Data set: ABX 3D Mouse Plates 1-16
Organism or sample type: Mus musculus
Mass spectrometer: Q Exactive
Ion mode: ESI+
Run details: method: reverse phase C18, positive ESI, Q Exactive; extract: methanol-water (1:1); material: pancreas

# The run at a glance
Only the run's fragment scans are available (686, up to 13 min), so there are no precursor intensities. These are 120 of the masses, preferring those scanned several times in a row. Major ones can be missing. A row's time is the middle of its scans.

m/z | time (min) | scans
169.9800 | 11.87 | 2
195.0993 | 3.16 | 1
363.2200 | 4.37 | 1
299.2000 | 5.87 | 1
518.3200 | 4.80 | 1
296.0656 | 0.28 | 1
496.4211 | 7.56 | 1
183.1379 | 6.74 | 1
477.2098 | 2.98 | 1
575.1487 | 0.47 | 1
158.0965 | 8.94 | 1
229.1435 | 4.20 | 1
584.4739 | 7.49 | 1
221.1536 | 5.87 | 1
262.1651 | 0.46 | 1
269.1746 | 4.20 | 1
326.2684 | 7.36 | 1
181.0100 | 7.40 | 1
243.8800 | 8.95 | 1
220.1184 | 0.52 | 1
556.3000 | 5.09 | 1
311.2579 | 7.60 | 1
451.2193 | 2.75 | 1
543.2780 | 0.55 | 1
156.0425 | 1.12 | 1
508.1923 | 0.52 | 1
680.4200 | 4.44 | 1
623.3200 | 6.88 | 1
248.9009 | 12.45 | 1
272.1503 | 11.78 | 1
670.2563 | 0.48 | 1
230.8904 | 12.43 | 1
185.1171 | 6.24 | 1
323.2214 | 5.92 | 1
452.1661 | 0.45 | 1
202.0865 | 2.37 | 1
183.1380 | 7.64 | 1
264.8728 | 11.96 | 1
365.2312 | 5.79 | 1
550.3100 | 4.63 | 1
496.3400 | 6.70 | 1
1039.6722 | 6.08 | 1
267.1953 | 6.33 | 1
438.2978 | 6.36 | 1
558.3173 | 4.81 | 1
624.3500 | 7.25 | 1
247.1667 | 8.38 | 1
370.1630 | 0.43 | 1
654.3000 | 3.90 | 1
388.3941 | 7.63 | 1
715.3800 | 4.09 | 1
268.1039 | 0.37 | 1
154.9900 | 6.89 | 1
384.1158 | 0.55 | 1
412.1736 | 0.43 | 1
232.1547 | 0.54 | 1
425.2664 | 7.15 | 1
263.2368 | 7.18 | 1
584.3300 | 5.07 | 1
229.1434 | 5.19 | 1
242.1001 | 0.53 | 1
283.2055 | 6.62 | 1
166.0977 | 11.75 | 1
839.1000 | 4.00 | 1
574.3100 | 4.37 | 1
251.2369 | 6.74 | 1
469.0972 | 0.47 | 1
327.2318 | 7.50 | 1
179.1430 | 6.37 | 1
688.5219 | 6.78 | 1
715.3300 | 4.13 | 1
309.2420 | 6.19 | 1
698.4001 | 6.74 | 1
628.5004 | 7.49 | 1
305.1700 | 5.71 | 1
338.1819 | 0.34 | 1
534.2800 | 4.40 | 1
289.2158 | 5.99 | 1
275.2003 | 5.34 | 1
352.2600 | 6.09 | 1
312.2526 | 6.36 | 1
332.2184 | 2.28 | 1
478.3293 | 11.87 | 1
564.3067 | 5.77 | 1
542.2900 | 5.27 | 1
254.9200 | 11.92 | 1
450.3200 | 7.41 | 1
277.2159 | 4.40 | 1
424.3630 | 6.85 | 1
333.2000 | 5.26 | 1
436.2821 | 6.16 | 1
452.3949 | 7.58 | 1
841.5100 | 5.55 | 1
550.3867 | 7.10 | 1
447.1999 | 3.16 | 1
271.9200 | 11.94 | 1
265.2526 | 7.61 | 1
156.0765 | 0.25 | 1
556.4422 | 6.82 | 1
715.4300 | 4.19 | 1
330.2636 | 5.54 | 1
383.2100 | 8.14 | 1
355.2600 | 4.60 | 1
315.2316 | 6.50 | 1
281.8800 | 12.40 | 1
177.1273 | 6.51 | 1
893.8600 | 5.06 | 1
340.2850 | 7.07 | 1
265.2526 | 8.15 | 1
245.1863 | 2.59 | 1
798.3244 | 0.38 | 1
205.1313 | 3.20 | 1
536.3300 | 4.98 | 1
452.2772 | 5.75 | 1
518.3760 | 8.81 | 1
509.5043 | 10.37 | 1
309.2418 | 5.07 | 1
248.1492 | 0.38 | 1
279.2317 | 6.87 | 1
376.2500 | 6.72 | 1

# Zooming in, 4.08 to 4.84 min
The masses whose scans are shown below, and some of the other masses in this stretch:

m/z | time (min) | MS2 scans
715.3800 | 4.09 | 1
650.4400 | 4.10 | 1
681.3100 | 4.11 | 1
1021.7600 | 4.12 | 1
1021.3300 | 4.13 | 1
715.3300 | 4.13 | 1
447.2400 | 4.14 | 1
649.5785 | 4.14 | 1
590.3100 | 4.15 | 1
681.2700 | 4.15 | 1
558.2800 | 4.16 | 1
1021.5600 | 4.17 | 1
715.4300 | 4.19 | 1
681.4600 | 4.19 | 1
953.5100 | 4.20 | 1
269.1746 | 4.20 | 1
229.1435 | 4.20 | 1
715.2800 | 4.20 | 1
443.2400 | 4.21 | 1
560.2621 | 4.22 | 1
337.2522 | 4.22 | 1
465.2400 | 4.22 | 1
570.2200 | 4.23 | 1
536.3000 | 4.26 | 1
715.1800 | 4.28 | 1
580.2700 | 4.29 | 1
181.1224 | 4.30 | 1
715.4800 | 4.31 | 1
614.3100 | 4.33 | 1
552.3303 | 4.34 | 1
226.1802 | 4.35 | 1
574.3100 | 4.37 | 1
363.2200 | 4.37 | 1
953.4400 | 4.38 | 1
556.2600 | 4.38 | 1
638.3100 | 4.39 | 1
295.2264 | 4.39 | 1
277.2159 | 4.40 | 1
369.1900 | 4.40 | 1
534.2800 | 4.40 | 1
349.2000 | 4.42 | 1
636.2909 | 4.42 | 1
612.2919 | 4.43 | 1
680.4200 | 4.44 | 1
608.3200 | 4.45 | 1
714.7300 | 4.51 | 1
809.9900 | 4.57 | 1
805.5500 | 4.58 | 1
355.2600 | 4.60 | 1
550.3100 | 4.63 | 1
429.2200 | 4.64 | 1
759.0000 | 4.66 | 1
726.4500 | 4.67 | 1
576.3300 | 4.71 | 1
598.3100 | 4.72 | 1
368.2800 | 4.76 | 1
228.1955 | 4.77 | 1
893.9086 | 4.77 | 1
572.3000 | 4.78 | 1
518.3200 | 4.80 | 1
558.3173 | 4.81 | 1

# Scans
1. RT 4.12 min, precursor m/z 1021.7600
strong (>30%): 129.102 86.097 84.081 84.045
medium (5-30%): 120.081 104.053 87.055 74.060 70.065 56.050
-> Small ions: 129.102 C6H13N2O+, 120.081 C8H10N+, 87.055 C3H7N2O+, 86.097 C5H12N+, 84.081 C5H10N+, 84.045 C4H6NO+, 74.060 C3H8NO+, 70.065 C4H8N+, 56.050 C3H6N+. Often a marker: 120.081 (phenylalanine immonium), 86.097 (leucine or isoleucine immonium), 84.081 (lysine or pipecolate immonium); isomers are possible.

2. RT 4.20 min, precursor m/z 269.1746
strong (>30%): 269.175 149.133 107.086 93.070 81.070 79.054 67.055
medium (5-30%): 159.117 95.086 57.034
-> The ion is C15H25O4+. Estimated probability 1.00.
Annotated peaks:
57.034 C3H5O+
67.055 C5H7+
79.054 C6H7+
81.070 C6H9+
93.070 C7H9+
95.086 C7H11+
107.086 C8H11+
149.133 C11H17+
159.117 C12H15+
269.175 C15H25O4+ precursor

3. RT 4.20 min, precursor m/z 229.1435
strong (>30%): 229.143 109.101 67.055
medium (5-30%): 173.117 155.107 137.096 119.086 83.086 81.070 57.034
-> Ion C12H21O4+, likely [M+H]+ of C12H20O4; structure open. Estimated probability 0.96.
Annotated peaks:
57.034 C3H5O+
67.055 C5H7+
81.070 C6H9+
83.086 C6H11+
109.101 C8H13+
119.086 C9H11+
137.096 C9H13O+ (loss of C3H8O3)
155.107 C9H15O2+ (loss of C3H6O2)
173.117 C9H17O3+ (loss of C3H4O)
229.143 C12H21O4+ precursor

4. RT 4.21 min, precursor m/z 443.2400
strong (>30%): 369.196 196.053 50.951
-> Ion formula probably C24H36NaO6+. Another ion of the same compound would help confirm this.

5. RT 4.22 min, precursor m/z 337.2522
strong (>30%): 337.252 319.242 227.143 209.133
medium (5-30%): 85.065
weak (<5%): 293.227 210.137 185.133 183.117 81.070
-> Ion formula probably C24H33O+. Estimated probability 0.84.
Annotated peaks:
81.070 C6H9+
85.065 C5H9O+
209.133 C16H17+
227.143 C16H19O+
293.227 C22H29+ (loss of C2H4O)
319.242 C24H31+ (loss of H2O)
337.252 C24H33O+ precursor

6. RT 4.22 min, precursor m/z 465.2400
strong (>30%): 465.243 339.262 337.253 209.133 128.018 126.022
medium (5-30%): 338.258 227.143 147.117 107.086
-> Ion formula probably C27H38KO4+. Another ion of the same compound would help confirm this.

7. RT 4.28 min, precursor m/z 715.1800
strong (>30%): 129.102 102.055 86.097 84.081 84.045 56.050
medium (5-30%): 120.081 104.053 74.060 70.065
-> C25H39N4O16S2+ fits the precursor's mass; [M+H]+ of C25H38N4O16S2. Structure not assigned.
Annotated peaks:
56.050 C3H6N+
70.065 C4H8N+
74.060 C3H8NO+
84.045 C4H6NO+
84.081 C5H10N+
86.097 C5H12N+
102.055 C4H8NO2+
104.053 C4H10NS+
120.081 C8H10N+
129.102 C6H13N2O+

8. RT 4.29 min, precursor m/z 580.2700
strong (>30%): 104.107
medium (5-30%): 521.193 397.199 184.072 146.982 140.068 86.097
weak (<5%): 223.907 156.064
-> Small ions: 104.107 C5H14NO+, 86.097 C5H12N+. Often a marker: 104.107 (choline); isomers are possible.

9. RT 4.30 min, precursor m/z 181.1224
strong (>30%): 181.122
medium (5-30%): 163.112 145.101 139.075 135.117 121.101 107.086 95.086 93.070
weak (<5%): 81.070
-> Neutral formula C11H16O2 ([M+H]+); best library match Dihydroactinidiolide, SMILES CC1(C)CCCC2(C)OC(=O)C=C12. Class: Organoheterocyclic compounds > Benzofurans.
Annotated peaks:
81.070 C6H9+
93.070 C7H9+ (loss of C4H8O2)
95.086 C7H11+ (loss of C4H6O2)
107.086 C8H11+ (loss of C3H6O2)
121.101 C9H13+ (loss of C2H4O2)
135.117 C10H15+ (loss of CH2O2)
139.075 C8H11O2+ (loss of C3H6)
145.101 C11H13+ (loss of 2 H2O)
163.112 C11H15O+ (loss of H2O)
181.122 C11H17O2+ precursor

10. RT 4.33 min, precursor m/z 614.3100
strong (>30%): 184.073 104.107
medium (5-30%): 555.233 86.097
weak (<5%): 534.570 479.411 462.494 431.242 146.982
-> Ion formula probably C30H49NO10P+. Estimated probability 0.90. Class: Glycerophospholipids.
Annotated peaks:
86.097 C5H12N+
104.107 C5H14NO+
184.073 C5H15NO4P+

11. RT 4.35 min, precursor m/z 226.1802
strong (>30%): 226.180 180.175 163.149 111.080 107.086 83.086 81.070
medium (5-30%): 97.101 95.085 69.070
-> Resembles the [M+H-H2O]+ spectrum of FA 13:1;O2 (m/z 227.1642); the precursor differs by +HN -O. 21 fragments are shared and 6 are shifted. That gives C13H24NO2+. Suggests O replaced by NH (such as acid to amide). The scaffold is a hypothesis.
Annotated peaks:
69.070 C5H9+
81.070 C6H9+
83.086 C6H11+
95.085 C7H11+
97.101 C7H13+
107.086 C8H11+
111.080 C7H11O+
163.149 C12H19+ (loss of CH5NO2)
180.175 C12H22N+ (loss of CH2O2)
226.180 C13H24NO2+ precursor

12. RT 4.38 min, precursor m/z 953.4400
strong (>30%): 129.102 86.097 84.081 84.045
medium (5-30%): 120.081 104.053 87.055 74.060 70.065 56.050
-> Small ions: 129.102 C6H13N2O+, 120.081 C8H10N+, 87.055 C3H7N2O+, 86.097 C5H12N+, 84.081 C5H10N+, 84.045 C4H6NO+, 74.060 C3H8NO+, 70.065 C4H8N+, 56.050 C3H6N+. Often a marker: 120.081 (phenylalanine immonium), 86.097 (leucine or isoleucine immonium), 84.081 (lysine or pipecolate immonium); isomers are possible.

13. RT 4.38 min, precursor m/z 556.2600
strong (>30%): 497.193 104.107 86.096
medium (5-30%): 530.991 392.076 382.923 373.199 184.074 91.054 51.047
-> Ion formula probably C27H42NO9S+. This scan alone may not settle the call. Estimated probability 0.73.
Annotated peaks:
86.096 C5H12N+
91.054 C7H7+
104.107 C5H14NO+
373.199 C26H29S+
Chance of each structure for C27H41NO9S [M+H]+:
CSCCNC(=O)C(C)CCCC1(C)CCc2cc(OC3OC(C(=O)O)C(O)C(O)C3O)c(C)c(C)c2O1 (in silico), p=0.10
not listed, p=0.90

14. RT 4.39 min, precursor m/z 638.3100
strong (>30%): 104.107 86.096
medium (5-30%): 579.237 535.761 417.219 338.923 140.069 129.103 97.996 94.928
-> Losses from the precursor: C3H9N to 579.237. Small ions: 129.103 C6H13N2O+, 104.107 C5H14NO+, 86.096 C5H12N+. Often a marker: 104.107 (choline), 86.096 (leucine or isoleucine immonium); isomers are possible.

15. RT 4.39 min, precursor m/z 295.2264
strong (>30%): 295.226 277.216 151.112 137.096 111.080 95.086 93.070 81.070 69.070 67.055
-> The ion is C18H31O3+. Estimated probability 1.00.
Annotated peaks:
67.055 C5H7+
69.070 C5H9+
81.070 C6H9+
93.070 C7H9+
95.086 C7H11+
111.080 C7H11O+
137.096 C9H13O+
151.112 C10H15O+
277.216 C18H29O2+ (loss of H2O)
295.226 C18H31O3+ precursor

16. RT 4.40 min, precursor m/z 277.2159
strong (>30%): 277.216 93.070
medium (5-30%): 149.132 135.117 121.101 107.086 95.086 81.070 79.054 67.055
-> The ion is C18H29O2+. Estimated probability 1.00.
Annotated peaks:
67.055 C5H7+
79.054 C6H7+
81.070 C6H9+
93.070 C7H9+
95.086 C7H11+
107.086 C8H11+
121.101 C9H13+
135.117 C10H15+
149.132 C11H17+
277.216 C18H29O2+ precursor

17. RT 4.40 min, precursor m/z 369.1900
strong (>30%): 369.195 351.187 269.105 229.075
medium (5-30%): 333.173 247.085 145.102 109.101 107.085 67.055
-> Small ions: 145.102 C11H13+, 109.101 C8H13+, 107.085 C8H11+, 67.055 C5H7+.

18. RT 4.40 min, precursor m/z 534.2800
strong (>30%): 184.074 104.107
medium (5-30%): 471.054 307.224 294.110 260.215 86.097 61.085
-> Formula candidates: C23H46NNaO9P+ 0.62. Top candidate: [M+Na]+ of C23H46NO9P. If C23H46NNaO9P+: assigned product ions: 307.224 C17H32NaO3+, 294.110 C11H21NO6P+, 104.107 C5H14NO+, 86.097 C5H12N+.

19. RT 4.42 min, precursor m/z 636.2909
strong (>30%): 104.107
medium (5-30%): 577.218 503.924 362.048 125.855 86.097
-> Formula candidates: C30H48NNaO10P+ 0.34. Losses from the precursor: C3H9N to 577.218. Small ions: 104.107 C5H14NO+, 86.097 C5H12N+. Often a marker: 104.107 (choline), 86.097 (leucine or isoleucine immonium); isomers are possible.

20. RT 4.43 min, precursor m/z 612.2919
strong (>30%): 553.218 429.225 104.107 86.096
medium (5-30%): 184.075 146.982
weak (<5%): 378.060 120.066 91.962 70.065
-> Ion formula probably C28H48NNaO10P+. Estimated probability 0.66.
Annotated peaks:
70.065 C4H8N+
86.096 C5H12N+
104.107 C5H14NO+
120.066 C4H10NO3+
146.982 C2H5NaO4P+
184.075 C12H10NO+
378.060 C13H17NO10P+
553.218 C25H39NaO10P+ (loss of C3H9N)

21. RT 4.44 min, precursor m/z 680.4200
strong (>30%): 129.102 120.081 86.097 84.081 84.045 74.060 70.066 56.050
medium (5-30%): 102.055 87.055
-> Small ions: 129.102 C6H13N2O+, 120.081 C8H10N+, 102.055 C4H8NO2+, 87.055 C3H7N2O+, 86.097 C5H12N+, 84.081 C5H10N+, 84.045 C4H6NO+, 74.060 C3H8NO+, 70.066 C4H8N+, 56.050 C3H6N+. Often a marker: 120.081 (phenylalanine immonium), 86.097 (leucine or isoleucine immonium), 84.081 (lysine or pipecolate immonium); isomers are possible.

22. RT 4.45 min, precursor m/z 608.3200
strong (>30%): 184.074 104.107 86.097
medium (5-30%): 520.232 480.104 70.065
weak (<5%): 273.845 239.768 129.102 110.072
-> Small ions: 104.107 C5H14NO+, 86.097 C5H12N+, 70.065 C4H8N+. Often a marker: 104.107 (choline); isomers are possible.

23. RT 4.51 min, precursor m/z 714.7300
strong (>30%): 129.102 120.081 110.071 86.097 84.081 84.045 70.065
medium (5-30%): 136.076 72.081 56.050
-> Small ions: 136.076 C8H10NO+, 129.102 C6H13N2O+, 120.081 C8H10N+, 110.071 C5H8N3+, 86.097 C5H12N+, 84.081 C5H10N+, 84.045 C4H6NO+, 72.081 C4H10N+, 70.065 C4H8N+, 56.050 C3H6N+. Often a marker: 136.076 (tyrosine immonium), 120.081 (phenylalanine immonium), 110.071 (histidine immonium); isomers are possible.

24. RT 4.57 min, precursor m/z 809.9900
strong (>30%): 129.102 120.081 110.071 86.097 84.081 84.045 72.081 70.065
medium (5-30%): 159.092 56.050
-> Small ions: 159.092 C10H11N2+, 129.102 C6H13N2O+, 120.081 C8H10N+, 110.071 C5H8N3+, 86.097 C5H12N+, 84.081 C5H10N+, 84.045 C4H6NO+, 72.081 C4H10N+, 70.065 C4H8N+, 56.050 C3H6N+. Often a marker: 159.092 (tryptophan immonium), 120.081 (phenylalanine immonium), 110.071 (histidine immonium); isomers are possible.

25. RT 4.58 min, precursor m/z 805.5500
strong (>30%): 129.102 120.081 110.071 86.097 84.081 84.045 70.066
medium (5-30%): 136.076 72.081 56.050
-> Small ions: 136.076 C8H10NO+, 129.102 C6H13N2O+, 120.081 C8H10N+, 110.071 C5H8N3+, 86.097 C5H12N+, 84.081 C5H10N+, 84.045 C4H6NO+, 72.081 C4H10N+, 70.066 C4H8N+, 56.050 C3H6N+. Often a marker: 136.076 (tyrosine immonium), 120.081 (phenylalanine immonium), 110.071 (histidine immonium); isomers are possible.

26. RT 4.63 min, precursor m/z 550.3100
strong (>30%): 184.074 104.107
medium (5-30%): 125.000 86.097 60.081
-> Small ions: 104.107 C5H14NO+, 86.097 C5H12N+, 60.081 C3H10N+. Often a marker: 104.107 (choline); isomers are possible.

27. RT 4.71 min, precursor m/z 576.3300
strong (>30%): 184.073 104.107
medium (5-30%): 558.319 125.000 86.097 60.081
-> Ion C28H51NO9P+, likely [M+H]+ of C28H50NO9P; structure open. Estimated probability 0.98. Class: Glycerophospholipids.
Annotated peaks:
60.081 C3H10N+
86.097 C5H12N+
104.107 C5H14NO+
125.000 C2H6O4P+
184.073 C5H15NO4P+
558.319 C28H49NO8P+ (loss of H2O)

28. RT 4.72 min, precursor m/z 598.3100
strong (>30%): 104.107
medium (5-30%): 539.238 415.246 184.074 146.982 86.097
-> Comes out with scan 27, and the two masses fit one molecule, C28H50NO9P, as [M+H]+ there and [M+Na]+ here. So this ion is probably C28H50NNaO9P+.
Annotated peaks:
86.097 C5H12N+
104.107 C5H14NO+
146.982 C2H5NaO4P+
539.238 C25H41NaO9P+ (loss of C3H9N)

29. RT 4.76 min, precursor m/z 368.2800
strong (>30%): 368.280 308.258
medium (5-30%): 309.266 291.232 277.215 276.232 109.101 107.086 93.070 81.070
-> The ion is C21H38NO4+. Estimated probability 1.00.
Annotated peaks:
81.070 C6H9+
93.070 C7H9+
107.086 C8H11+
109.101 C8H13+
276.232 C18H30NO+ (loss of C3H8O3)
291.232 C19H31O2+ (loss of C2H7NO2)
308.258 C19H34NO2+ (loss of C2H4O2)
368.280 C21H38NO4+ precursor

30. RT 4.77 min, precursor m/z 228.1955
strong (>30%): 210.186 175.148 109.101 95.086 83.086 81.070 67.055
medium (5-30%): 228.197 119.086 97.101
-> The ion is C13H26NO2+. Estimated probability 1.00.
Annotated peaks:
67.055 C5H7+
81.070 C6H9+
83.086 C6H11+
95.086 C7H11+
97.101 C7H13+
109.101 C8H13+
119.086 C9H11+
175.148 C13H19+ (loss of 2 H2O + NH3)
210.186 C13H24NO+ (loss of H2O)
228.197 C13H26NO2+ precursor

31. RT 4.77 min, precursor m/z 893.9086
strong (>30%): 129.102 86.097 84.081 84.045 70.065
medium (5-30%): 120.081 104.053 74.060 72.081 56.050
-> Small ions: 129.102 C6H13N2O+, 120.081 C8H10N+, 86.097 C5H12N+, 84.081 C5H10N+, 84.045 C4H6NO+, 74.060 C3H8NO+, 72.081 C4H10N+, 70.065 C4H8N+, 56.050 C3H6N+. Often a marker: 120.081 (phenylalanine immonium), 86.097 (leucine or isoleucine immonium), 84.081 (lysine or pipecolate immonium); isomers are possible.

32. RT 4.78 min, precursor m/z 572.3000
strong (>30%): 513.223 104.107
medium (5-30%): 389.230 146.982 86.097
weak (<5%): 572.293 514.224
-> Small ions: 104.107 C5H14NO+, 86.097 C5H12N+. Often a marker: 104.107 (choline), 86.097 (leucine or isoleucine immonium); isomers are possible.

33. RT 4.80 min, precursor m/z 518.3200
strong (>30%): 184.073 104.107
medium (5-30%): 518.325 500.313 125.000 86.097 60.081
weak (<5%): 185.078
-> Small ions: 104.107 C5H14NO+, 86.097 C5H12N+, 60.081 C3H10N+. Often a marker: 104.107 (choline); isomers are possible.

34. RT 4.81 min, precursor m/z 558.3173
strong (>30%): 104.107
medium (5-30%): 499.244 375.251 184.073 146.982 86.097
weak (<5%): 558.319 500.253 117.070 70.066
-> Ion C26H50NNaO8P+, likely [M+Na]+ of C26H50NO8P; structure open. Estimated probability 0.97. Class: Glycerophospholipids.
Annotated peaks:
86.097 C5H12N+
104.107 C5H14NO+
146.982 C2H5NaO4P+
375.251 C21H36NaO4+
499.244 C23H41NaO8P+ (loss of C3H9N)
558.319 C26H50NNaO8P+ precursor

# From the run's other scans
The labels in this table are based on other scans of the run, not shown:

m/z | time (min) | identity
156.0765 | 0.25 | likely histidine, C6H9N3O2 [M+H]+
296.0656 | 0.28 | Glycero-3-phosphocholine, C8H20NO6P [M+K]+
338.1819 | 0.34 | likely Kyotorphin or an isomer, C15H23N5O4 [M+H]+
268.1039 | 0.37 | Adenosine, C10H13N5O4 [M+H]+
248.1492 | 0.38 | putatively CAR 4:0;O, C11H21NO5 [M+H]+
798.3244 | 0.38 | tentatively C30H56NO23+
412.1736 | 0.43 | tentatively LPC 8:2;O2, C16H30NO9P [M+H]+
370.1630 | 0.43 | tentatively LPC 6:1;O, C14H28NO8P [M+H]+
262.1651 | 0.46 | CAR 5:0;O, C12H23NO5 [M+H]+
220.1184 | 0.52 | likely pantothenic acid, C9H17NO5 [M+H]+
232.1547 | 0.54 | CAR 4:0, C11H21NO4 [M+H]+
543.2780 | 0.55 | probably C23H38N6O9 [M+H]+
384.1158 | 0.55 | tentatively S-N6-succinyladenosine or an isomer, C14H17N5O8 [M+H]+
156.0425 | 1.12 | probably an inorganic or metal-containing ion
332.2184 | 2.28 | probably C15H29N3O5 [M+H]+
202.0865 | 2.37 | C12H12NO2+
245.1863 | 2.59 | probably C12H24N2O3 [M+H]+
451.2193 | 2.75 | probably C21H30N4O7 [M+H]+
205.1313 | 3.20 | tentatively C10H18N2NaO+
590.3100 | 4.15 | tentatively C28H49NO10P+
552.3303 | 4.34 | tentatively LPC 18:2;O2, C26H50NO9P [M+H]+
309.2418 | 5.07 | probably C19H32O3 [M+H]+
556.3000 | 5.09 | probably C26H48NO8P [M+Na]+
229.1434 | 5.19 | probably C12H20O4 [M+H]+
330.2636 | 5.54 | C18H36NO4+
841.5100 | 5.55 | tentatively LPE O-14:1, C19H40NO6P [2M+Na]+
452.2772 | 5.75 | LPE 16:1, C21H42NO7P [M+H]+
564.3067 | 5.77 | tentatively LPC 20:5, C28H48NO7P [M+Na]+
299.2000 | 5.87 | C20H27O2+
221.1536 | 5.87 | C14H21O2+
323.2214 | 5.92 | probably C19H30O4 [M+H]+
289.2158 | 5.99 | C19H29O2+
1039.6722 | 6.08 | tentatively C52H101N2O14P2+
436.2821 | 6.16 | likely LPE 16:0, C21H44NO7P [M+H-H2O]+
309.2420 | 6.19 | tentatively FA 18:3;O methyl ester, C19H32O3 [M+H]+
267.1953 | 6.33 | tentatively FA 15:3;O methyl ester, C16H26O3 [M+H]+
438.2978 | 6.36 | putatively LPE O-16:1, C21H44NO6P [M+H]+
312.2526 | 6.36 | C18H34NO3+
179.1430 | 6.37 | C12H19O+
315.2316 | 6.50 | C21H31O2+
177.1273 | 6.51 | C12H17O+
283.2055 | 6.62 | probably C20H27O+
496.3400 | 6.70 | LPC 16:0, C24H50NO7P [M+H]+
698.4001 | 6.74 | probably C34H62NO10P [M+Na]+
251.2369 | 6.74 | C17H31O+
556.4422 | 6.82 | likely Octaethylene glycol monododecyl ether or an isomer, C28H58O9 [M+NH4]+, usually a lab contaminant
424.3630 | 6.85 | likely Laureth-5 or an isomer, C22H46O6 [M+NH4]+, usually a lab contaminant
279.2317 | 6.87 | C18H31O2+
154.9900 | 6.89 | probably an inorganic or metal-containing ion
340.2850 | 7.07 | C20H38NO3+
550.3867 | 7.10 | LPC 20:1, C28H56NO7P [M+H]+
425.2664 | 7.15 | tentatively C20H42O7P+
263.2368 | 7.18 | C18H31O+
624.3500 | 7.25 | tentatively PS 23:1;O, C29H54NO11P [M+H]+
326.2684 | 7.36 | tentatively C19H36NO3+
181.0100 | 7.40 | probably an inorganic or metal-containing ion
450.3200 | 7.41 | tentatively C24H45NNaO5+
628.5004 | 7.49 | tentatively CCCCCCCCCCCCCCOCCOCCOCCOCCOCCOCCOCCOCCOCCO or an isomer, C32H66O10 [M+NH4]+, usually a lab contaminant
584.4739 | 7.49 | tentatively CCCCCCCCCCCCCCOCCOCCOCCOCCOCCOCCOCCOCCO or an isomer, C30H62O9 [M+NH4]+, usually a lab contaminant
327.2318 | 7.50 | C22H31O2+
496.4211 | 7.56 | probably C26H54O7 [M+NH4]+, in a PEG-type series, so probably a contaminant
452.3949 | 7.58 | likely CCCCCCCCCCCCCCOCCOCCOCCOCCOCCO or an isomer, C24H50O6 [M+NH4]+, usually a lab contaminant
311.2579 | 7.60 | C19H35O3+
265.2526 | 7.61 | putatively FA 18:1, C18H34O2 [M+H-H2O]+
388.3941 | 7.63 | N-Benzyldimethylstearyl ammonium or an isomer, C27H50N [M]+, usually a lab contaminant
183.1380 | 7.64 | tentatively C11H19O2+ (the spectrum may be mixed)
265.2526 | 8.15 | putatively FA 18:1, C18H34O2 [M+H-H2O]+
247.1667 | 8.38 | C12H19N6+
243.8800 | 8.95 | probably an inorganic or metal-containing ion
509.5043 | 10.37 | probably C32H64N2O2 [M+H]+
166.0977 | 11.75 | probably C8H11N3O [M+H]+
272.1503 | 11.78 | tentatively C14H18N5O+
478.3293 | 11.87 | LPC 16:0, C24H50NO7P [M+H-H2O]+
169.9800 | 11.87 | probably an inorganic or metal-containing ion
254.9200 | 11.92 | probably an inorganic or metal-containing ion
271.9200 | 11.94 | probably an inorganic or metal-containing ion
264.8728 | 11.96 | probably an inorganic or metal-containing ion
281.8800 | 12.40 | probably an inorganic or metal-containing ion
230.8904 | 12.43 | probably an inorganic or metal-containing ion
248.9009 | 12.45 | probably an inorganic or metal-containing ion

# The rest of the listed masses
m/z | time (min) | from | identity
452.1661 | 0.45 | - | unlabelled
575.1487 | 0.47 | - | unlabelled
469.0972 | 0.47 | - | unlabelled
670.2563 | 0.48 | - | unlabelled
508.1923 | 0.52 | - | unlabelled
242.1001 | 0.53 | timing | probably [M+Na]+ of the molecule that gives 220.1184 (likely pantothenic acid)
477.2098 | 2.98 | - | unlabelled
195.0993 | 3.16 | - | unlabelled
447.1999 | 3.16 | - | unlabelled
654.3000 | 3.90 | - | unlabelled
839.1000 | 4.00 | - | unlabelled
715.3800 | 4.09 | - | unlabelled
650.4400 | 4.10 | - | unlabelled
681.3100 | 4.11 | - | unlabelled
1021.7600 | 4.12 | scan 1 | unlabelled
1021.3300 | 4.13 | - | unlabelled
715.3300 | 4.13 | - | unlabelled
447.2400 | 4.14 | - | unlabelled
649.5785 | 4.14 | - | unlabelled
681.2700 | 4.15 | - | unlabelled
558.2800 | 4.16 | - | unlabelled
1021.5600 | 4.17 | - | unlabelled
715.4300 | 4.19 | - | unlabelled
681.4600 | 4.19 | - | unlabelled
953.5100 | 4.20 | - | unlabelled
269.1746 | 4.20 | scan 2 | C15H25O4+
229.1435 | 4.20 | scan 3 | probably C12H20O4 [M+H]+
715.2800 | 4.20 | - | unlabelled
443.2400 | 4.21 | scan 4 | tentatively C24H36NaO6+
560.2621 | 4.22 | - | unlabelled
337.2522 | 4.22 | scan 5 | tentatively C24H33O+
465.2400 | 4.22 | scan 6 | tentatively C27H38KO4+
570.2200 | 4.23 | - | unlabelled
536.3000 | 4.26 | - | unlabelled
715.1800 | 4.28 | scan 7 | probably C25H38N4O16S2 [M+H]+
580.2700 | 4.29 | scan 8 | unlabelled
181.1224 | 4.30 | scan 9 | putatively Dihydroactinidiolide, C11H16O2 [M+H]+
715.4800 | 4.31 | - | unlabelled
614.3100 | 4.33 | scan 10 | tentatively C30H49NO10P+
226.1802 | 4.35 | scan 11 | C13H24NO2+
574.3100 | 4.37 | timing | probably [M+Na]+ of the molecule that gives 552.3303 (tentatively LPC 18:2;O2)
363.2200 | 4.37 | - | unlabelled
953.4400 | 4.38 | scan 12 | unlabelled
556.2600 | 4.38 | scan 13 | tentatively C27H42NO9S+
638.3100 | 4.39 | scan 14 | unlabelled
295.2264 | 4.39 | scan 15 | C18H31O3+
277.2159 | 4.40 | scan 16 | C18H29O2+
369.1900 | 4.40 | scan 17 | unlabelled
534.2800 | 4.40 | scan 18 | unlabelled
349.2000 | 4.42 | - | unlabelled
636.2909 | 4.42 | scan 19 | unlabelled
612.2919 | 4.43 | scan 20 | tentatively C28H48NNaO10P+
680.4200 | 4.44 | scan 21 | unlabelled
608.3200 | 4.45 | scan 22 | unlabelled
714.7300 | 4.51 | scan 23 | unlabelled
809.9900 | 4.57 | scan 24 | unlabelled
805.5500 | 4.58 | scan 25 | unlabelled
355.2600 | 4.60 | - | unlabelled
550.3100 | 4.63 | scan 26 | unlabelled
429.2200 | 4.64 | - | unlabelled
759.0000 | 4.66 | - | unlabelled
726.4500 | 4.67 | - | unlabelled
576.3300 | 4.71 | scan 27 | probably C28H50NO9P [M+H]+
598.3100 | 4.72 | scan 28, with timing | probably [M+Na]+ of the molecule that gives 576.3300 (C28H50NO9P)
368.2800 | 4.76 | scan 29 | C21H38NO4+
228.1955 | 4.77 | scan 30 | C13H26NO2+
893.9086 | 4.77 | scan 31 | unlabelled
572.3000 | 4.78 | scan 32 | unlabelled
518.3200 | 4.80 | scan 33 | unlabelled
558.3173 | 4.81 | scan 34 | probably C26H50NO8P [M+Na]+
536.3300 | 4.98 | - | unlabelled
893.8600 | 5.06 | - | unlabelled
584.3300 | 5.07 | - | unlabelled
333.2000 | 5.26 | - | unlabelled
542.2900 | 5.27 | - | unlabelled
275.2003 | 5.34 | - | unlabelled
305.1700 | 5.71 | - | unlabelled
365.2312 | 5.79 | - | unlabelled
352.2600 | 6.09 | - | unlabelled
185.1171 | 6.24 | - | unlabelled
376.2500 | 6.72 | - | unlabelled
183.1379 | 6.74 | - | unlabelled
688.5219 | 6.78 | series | likely an ethoxylated polymer, one of a series with steps of C2H4O
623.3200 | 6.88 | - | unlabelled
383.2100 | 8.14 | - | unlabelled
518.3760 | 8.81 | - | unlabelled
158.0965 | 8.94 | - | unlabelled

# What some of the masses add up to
- At 0.52 min, 2 masses probably come from one molecule, likely pantothenic acid (C9H17NO5): 220.1184 [M+H]+ and 242.1001 [M+Na]+.
- At 4.34 min, 2 masses probably come from one molecule, tentatively LPC 18:2;O2 (C26H50NO9P): 552.3303 [M+H]+ and 574.3100 [M+Na]+.
- At 4.71 min, 2 masses probably come from one molecule, C28H50NO9P: 576.3300 [M+H]+ and 598.3100 [M+Na]+.